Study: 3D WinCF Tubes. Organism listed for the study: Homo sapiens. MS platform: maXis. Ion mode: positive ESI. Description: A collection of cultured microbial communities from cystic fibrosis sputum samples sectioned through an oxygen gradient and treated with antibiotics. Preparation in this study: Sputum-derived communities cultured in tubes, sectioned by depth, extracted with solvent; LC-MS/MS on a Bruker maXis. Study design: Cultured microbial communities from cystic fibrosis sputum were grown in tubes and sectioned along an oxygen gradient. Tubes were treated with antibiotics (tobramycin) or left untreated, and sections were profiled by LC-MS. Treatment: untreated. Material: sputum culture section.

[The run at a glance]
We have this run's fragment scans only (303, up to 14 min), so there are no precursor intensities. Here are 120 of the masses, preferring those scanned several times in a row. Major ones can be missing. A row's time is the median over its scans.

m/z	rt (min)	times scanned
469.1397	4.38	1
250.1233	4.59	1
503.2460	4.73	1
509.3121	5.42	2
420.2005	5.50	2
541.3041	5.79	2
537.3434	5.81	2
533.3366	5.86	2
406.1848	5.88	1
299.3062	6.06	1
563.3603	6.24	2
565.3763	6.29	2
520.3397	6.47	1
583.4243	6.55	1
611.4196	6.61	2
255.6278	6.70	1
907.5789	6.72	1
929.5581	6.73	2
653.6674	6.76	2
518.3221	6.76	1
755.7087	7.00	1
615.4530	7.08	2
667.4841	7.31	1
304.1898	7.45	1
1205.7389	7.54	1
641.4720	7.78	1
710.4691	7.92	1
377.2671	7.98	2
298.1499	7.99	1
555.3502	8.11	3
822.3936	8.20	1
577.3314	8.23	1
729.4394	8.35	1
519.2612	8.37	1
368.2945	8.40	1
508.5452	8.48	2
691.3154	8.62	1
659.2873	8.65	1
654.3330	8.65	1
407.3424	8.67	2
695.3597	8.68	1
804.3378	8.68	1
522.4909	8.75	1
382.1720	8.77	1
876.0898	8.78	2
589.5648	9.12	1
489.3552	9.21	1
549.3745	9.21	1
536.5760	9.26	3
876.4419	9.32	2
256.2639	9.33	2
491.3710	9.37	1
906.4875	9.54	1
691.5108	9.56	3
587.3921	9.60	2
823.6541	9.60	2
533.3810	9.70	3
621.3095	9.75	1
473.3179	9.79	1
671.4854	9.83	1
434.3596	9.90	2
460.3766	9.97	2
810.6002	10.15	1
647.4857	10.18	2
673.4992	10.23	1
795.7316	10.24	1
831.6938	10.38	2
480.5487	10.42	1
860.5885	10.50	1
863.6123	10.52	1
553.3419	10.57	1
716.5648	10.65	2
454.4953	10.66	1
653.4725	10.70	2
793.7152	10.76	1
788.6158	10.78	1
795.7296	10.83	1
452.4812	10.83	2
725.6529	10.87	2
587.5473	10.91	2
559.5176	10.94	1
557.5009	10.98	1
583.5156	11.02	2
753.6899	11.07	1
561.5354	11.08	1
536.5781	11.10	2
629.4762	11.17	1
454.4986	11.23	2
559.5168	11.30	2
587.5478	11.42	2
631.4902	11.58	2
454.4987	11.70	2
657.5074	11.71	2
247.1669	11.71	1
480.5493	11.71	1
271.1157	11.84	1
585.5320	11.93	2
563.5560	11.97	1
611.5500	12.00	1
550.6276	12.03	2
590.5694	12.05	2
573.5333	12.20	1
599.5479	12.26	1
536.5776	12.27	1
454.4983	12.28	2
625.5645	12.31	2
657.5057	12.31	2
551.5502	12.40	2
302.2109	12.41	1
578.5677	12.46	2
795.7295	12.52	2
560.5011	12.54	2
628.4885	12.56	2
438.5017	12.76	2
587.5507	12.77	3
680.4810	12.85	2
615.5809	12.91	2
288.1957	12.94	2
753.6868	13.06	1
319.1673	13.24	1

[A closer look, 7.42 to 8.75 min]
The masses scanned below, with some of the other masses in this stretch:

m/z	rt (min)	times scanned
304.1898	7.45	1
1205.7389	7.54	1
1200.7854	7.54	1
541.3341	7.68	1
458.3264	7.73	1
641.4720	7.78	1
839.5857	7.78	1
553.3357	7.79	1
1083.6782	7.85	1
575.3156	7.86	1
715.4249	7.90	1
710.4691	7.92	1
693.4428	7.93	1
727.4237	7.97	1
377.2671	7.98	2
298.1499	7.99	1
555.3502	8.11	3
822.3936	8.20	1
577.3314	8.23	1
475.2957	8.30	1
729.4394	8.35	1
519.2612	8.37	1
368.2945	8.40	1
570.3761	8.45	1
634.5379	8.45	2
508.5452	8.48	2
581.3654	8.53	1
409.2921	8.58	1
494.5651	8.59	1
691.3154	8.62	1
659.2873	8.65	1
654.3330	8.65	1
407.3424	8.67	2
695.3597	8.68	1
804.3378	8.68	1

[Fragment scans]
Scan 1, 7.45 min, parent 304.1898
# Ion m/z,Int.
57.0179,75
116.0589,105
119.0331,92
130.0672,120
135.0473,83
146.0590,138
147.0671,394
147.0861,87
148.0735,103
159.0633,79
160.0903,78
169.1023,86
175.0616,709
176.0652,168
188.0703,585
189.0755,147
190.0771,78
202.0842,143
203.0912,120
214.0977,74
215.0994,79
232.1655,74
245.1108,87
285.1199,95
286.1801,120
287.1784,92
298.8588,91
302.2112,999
Ion formula C18H26NO3+; adduct and structure open.
Annotated peaks: 146.0590 C9H8NO+; 188.0703 C11H10NO2+; 202.0842 C12H12NO2+; 286.1801 C18H24NO2+

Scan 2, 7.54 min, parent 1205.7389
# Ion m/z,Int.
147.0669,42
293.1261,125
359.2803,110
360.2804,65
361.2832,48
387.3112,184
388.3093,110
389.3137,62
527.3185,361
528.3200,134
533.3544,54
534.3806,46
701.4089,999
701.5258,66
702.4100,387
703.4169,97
Ion formula probably C54H101N12O18+.
Annotated peaks: 147.0669 C7H7N4+; 360.2804 C14H34N9O2+

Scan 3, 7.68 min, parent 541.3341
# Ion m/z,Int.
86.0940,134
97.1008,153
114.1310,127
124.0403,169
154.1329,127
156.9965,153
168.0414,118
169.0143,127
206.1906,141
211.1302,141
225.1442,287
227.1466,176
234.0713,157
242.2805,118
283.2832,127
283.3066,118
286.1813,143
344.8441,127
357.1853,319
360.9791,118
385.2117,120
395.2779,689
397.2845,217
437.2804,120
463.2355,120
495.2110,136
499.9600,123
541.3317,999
Neutral losses: C6H10O4 to 395.2779. Low-mass fragments fit 97.1008 C7H13+.

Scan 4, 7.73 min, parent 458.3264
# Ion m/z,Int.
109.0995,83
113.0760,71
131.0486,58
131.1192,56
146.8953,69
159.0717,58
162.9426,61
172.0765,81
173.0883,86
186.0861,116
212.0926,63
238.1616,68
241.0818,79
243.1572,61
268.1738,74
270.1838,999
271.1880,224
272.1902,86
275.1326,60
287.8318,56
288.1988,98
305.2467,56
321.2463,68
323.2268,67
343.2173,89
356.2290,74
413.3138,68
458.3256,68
Ion formula probably C28H44NO4+.
Annotated peaks: 109.0995 C8H13+; 131.0486 C9H7O+; 172.0765 C11H10NO+; 212.0926 C10H14NO4+; 243.1572 C13H23O4+; 270.1838 C18H24NO+; 305.2467 C20H33O2+; 458.3256 precursor

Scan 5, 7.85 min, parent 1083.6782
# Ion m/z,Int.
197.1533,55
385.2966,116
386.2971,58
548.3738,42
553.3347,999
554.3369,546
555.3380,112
Ion formula C56H100NaO18+; adduct and structure open. Another ion of the same compound would help confirm this. Some main peaks are unassigned, so the spectrum may be mixed.

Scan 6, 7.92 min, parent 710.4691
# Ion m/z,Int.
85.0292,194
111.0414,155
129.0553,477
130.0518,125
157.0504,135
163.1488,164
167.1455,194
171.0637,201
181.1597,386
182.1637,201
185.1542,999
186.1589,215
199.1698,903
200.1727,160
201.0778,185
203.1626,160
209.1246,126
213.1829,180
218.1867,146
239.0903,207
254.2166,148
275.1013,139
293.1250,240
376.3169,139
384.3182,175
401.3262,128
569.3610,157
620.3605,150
Low-mass fragments fit 163.1488 C12H19+, 85.0292 C4H5O2+.

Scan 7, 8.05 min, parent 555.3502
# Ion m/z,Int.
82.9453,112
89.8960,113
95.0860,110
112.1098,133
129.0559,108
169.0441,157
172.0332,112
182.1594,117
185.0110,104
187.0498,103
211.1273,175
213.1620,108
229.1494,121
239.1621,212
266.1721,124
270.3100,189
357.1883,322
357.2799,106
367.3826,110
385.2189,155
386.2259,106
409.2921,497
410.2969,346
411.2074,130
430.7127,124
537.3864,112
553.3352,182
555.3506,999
Ion formula C28H52NaO9+; adduct and structure open. A better scan would help confirm this.

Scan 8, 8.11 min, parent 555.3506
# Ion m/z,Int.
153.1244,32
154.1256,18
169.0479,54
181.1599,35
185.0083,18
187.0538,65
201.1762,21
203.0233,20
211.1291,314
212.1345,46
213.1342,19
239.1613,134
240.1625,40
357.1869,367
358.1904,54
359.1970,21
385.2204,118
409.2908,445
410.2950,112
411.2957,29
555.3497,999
[M+Na]+ of C28H52O9; a weak lead is CCCCCCCCCC(CC(=O)O)OC(=O)CC(CCCCCCC)OC1OC(C)C(O)C(O)C1O or something close to it. Class: Fatty Acyls.
Candidates for C28H52O9 [M+Na]+, with the chance of each: CCCCCCCCCC(CC(=O)O)OC(=O)CC(CCCCCCC)OC1OC(C)C(O)C(O)C1O 0.40; CCCCCCCCCC(CC(=O)OC(CCCCCCC)CC(=O)O)OC1OC(C)C(O)C(O)C1O 0.15; none of these 0.45
Annotated peaks: 153.1244 C8H18NaO+; 185.0083 C7H5O6+; 211.1291 C10H20NaO3+; 409.2908 C22H42NaO5+; 555.3497 precursor

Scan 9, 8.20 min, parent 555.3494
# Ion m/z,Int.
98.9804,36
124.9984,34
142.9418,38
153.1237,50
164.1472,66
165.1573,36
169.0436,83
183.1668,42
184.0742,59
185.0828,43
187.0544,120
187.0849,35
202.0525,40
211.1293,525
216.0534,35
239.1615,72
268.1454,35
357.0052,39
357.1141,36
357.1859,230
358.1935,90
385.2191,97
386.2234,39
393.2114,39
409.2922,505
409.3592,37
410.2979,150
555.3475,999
[M+Na]+ of C28H52O9; a weak lead is CCCCCCCCCC(CC(=O)O)OC(=O)CC(CCCCCCC)OC1OC(C)C(O)C(O)C1O or something close to it. Class: Fatty Acyls.
Candidates for C28H52O9 [M+Na]+, with the chance of each: CCCCCCCCCC(CC(=O)O)OC(=O)CC(CCCCCCC)OC1OC(C)C(O)C(O)C1O 0.40; CCCCCCCCCC(CC(=O)OC(CCCCCCC)CC(=O)O)OC1OC(C)C(O)C(O)C1O 0.15; none of these 0.45
Annotated peaks: 153.1237 C8H18NaO+; 211.1293 C10H20NaO3+; 357.1141 C14H22NaO9+; 357.1859 C16H30NaO7+; 409.2922 C22H42NaO5+; 555.3475 precursor

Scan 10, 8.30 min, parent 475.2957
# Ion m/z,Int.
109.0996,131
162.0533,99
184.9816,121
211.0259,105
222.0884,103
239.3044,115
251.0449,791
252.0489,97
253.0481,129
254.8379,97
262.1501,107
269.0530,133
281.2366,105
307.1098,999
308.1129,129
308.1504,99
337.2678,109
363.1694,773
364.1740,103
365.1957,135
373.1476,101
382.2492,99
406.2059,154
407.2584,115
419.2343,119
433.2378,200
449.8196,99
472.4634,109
Ion formula probably C28H44O4P+.
Candidates for C28H43O4P [M+H]+, with the chance of each: CC(C)(C)CC(C)(C)c1ccc(OP(=O)(O)Oc2ccc(C(C)(C)CC(C)(C)C)cc2)cc1 0.37; bis(2,4-ditert-butylphenyl) hydrogen phosphate, CC(C)(C)c1ccc(OP(=O)(O)Oc2ccc(C(C)(C)C)cc2C(C)(C)C)c(C(C)(C)C)c1 0.04; none of these 0.59
Annotated peaks: 109.0996 C8H13+; 251.0449 C12H12O4P+; 307.1098 C16H20O4P+; 363.1694 C20H28O4P+; 419.2343 C24H36O4P+

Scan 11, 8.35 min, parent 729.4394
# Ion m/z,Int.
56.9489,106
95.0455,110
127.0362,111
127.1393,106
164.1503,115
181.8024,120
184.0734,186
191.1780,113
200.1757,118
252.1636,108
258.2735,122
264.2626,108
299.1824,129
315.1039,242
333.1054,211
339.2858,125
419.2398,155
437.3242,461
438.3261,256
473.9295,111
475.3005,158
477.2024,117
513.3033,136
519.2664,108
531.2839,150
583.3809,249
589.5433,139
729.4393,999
Neutral losses: C6H10O4 to 583.3809.

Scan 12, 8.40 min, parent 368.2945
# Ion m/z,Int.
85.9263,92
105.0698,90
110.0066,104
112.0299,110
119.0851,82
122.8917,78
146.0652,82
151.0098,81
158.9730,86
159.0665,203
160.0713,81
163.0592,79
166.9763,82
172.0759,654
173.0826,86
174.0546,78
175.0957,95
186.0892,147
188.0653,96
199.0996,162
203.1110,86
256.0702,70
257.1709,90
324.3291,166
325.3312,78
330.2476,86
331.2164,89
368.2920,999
Ion formula probably C25H38NO+.

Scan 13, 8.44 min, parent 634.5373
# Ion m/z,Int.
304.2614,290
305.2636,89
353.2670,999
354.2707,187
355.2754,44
Ion formula probably C39H72NO5+. A better scan would help confirm this.
Annotated peaks: 304.2614 C20H34NO+; 353.2670 C21H37O4+

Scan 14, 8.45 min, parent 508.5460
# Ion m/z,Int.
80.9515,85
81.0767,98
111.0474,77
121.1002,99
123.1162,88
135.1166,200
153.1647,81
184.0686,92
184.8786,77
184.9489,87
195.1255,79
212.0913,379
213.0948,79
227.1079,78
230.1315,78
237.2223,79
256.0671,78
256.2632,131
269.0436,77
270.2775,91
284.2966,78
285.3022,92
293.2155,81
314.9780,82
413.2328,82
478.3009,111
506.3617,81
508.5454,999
Ion formula probably C34H70NO+. A better scan would help confirm this.

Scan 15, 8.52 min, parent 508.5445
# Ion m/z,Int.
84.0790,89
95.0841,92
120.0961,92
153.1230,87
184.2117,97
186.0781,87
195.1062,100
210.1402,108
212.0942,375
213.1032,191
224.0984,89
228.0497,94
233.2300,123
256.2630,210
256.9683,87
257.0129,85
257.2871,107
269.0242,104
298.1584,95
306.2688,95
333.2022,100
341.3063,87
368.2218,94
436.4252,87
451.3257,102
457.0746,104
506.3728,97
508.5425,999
Ion formula probably C34H70NO+. A better scan would help confirm this.

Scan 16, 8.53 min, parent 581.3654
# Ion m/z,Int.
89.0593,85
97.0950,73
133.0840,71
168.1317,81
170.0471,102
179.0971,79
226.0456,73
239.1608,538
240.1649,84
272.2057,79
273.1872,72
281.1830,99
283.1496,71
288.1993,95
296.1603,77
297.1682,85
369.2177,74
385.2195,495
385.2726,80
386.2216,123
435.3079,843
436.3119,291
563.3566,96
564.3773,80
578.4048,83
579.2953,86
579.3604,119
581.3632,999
Neutral losses: H2O to 563.3566, C6H10O4 to 435.3079. Low-mass fragments fit 89.0593 C4H9O2+.

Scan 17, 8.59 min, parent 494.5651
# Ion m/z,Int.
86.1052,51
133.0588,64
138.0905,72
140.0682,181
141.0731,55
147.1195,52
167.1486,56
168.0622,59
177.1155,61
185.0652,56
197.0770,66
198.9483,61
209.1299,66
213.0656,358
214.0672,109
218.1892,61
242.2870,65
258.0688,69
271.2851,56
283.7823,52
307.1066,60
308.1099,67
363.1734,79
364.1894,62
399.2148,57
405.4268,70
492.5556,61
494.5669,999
Ion formula probably C34H72N+. A better scan would help confirm this.

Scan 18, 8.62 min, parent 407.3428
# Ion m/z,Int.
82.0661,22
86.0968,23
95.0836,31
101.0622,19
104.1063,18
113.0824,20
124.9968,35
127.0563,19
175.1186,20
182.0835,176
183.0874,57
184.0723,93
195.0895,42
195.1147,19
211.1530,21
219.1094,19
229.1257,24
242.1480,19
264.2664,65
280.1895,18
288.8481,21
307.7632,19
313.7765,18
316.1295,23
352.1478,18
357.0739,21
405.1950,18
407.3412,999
Low-mass fragments fit 104.1063 C5H14NO+, 86.0968 C5H12N+, 82.0661 C5H8N+.

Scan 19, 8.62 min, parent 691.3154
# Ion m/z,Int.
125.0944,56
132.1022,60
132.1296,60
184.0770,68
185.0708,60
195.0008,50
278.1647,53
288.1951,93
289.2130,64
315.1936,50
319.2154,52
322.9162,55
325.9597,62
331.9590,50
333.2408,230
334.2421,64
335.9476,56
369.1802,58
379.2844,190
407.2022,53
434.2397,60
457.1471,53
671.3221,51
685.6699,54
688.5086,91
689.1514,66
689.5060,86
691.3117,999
Ion formula probably C34H54NaO9P2+. Another ion of the same compound would help confirm this.
Annotated peaks: 195.0008 C3H9NaO6P+; 691.3117 precursor

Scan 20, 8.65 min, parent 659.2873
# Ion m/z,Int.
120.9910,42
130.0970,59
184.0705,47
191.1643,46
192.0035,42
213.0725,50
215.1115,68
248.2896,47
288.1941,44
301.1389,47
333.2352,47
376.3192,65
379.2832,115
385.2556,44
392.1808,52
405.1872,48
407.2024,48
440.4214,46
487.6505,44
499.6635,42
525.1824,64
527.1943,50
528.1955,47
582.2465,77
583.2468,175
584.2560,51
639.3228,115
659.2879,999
Neutral losses: C2H5NO2 to 584.2560.

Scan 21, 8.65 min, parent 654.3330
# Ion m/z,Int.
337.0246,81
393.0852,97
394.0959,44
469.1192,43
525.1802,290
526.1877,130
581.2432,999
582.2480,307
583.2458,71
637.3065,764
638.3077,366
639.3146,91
Ion formula probably C33H54NO8P2+. The call may need more than this one scan.
Candidates for C33H50O8P2 [M+NH4]+, with the chance of each: CC(C)(C)c1ccc(OP2(=O)OCC3(CO2)COP(=O)(Oc2ccc(C(C)(C)C)cc2C(C)(C)C)OC3)c(C(C)(C)C)c1 0.30; none of these 0.70
Annotated peaks: 393.0852 C15H23O8P2+; 394.0959 C18H22NO5P2+; 469.1192 C21H27O8P2+; 525.1802 C25H35O8P2+; 581.2432 C29H43O8P2+; 637.3065 C33H51O8P2+

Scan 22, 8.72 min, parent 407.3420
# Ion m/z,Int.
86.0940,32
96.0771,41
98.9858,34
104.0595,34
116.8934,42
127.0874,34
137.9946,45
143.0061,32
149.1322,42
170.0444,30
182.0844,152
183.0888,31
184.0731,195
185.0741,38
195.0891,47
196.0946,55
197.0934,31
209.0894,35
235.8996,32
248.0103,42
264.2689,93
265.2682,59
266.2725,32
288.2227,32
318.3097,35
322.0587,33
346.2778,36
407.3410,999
Low-mass fragments fit 149.1322 C11H17+, 127.0874 C6H11N2O+.

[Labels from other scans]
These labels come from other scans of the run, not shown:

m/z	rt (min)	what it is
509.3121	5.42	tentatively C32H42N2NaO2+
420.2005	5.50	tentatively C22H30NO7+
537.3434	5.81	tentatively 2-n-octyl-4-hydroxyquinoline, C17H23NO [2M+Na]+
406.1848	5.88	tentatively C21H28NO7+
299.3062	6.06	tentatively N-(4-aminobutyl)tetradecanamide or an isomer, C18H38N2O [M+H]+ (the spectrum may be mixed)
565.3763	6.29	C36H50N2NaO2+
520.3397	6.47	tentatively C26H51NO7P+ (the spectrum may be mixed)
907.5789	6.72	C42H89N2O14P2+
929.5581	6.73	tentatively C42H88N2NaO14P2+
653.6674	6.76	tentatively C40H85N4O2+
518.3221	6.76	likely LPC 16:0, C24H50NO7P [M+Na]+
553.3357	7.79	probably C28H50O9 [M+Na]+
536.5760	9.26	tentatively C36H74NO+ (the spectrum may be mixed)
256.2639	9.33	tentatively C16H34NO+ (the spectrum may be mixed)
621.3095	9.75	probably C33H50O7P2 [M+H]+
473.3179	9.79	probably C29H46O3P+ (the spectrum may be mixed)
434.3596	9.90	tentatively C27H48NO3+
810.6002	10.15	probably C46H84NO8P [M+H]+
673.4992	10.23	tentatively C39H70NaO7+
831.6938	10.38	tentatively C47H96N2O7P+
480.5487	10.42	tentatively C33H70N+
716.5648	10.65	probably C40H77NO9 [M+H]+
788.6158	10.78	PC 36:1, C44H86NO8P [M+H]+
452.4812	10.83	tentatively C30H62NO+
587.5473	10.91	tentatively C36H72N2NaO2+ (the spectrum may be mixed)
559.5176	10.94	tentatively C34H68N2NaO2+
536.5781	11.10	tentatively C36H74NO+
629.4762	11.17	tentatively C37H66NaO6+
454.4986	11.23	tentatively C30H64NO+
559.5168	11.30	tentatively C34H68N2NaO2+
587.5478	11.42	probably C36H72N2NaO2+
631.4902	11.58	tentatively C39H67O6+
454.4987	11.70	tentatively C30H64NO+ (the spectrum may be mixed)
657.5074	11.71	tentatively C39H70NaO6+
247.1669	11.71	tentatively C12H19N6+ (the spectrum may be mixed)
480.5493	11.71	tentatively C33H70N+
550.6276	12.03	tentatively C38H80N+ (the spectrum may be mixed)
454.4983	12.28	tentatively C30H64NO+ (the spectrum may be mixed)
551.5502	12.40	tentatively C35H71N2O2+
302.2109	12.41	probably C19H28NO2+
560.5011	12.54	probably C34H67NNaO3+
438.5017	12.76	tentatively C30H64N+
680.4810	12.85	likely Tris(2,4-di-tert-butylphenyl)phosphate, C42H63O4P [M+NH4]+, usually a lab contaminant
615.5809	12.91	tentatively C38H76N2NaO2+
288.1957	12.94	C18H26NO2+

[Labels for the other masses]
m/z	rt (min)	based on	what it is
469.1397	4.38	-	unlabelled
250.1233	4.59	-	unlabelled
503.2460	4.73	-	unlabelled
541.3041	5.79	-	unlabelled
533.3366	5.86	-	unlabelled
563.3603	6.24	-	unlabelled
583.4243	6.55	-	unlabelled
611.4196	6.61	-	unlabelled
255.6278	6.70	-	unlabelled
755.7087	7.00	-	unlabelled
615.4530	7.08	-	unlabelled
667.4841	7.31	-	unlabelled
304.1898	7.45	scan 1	C18H26NO3+
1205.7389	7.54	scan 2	tentatively C54H101N12O18+
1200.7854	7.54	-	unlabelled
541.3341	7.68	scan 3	unlabelled
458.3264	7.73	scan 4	tentatively C28H44NO4+
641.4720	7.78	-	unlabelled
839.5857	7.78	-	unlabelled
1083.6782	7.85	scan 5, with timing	probably [2M+Na]+ of the molecule that gives 553.3357 (C28H50O9)
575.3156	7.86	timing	probably [M+2Na-H]+ of the molecule that gives 553.3357 (C28H50O9)
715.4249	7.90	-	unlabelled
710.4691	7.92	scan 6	unlabelled
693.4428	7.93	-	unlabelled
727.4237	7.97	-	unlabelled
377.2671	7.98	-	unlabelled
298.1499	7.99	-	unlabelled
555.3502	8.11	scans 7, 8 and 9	tentatively CCCCCCCCCC(CC(=O)O)OC(=O)CC(CCCCCCC)OC1OC(C)C(O)C(O)C1O or an isomer, C28H52O9 [M+Na]+
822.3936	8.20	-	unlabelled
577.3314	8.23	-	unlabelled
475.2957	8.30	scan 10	tentatively C28H44O4P+
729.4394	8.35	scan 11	unlabelled
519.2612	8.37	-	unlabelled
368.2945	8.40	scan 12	tentatively C25H38NO+
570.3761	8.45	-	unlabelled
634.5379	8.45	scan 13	tentatively C39H72NO5+
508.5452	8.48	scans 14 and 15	tentatively C34H70NO+
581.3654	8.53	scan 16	unlabelled
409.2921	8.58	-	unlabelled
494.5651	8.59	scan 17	tentatively C34H72N+
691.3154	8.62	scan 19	tentatively C34H54NaO9P2+
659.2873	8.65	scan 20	unlabelled
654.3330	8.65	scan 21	tentatively C33H54NO8P2+
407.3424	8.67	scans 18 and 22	unlabelled
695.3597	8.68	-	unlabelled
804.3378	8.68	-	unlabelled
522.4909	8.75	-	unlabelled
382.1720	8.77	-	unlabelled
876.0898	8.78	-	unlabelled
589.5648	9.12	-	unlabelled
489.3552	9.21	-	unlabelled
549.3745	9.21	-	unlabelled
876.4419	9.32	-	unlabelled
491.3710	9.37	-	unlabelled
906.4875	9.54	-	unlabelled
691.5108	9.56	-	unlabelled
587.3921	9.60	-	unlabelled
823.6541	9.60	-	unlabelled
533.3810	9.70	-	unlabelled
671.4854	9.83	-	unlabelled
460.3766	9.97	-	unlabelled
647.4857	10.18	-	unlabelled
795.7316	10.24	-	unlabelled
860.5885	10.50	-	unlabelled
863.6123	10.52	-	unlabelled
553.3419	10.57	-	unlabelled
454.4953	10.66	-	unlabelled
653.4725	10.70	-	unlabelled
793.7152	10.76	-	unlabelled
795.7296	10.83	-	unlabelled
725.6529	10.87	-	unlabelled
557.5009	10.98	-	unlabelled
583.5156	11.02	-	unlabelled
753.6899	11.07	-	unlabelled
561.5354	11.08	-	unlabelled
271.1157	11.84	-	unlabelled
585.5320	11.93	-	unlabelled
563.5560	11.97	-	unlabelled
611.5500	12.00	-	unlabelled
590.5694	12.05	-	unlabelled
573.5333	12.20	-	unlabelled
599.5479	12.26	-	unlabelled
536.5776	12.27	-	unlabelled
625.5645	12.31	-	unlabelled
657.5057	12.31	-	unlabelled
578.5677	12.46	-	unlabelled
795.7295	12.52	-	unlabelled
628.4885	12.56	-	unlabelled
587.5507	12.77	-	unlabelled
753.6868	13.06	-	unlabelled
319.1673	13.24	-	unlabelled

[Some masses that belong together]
- At 7.79 min, 3 masses probably come from one molecule, C28H50O9: 553.3357 [M+Na]+, 575.3156 [M+2Na-H]+ and 1083.6782 [2M+Na]+.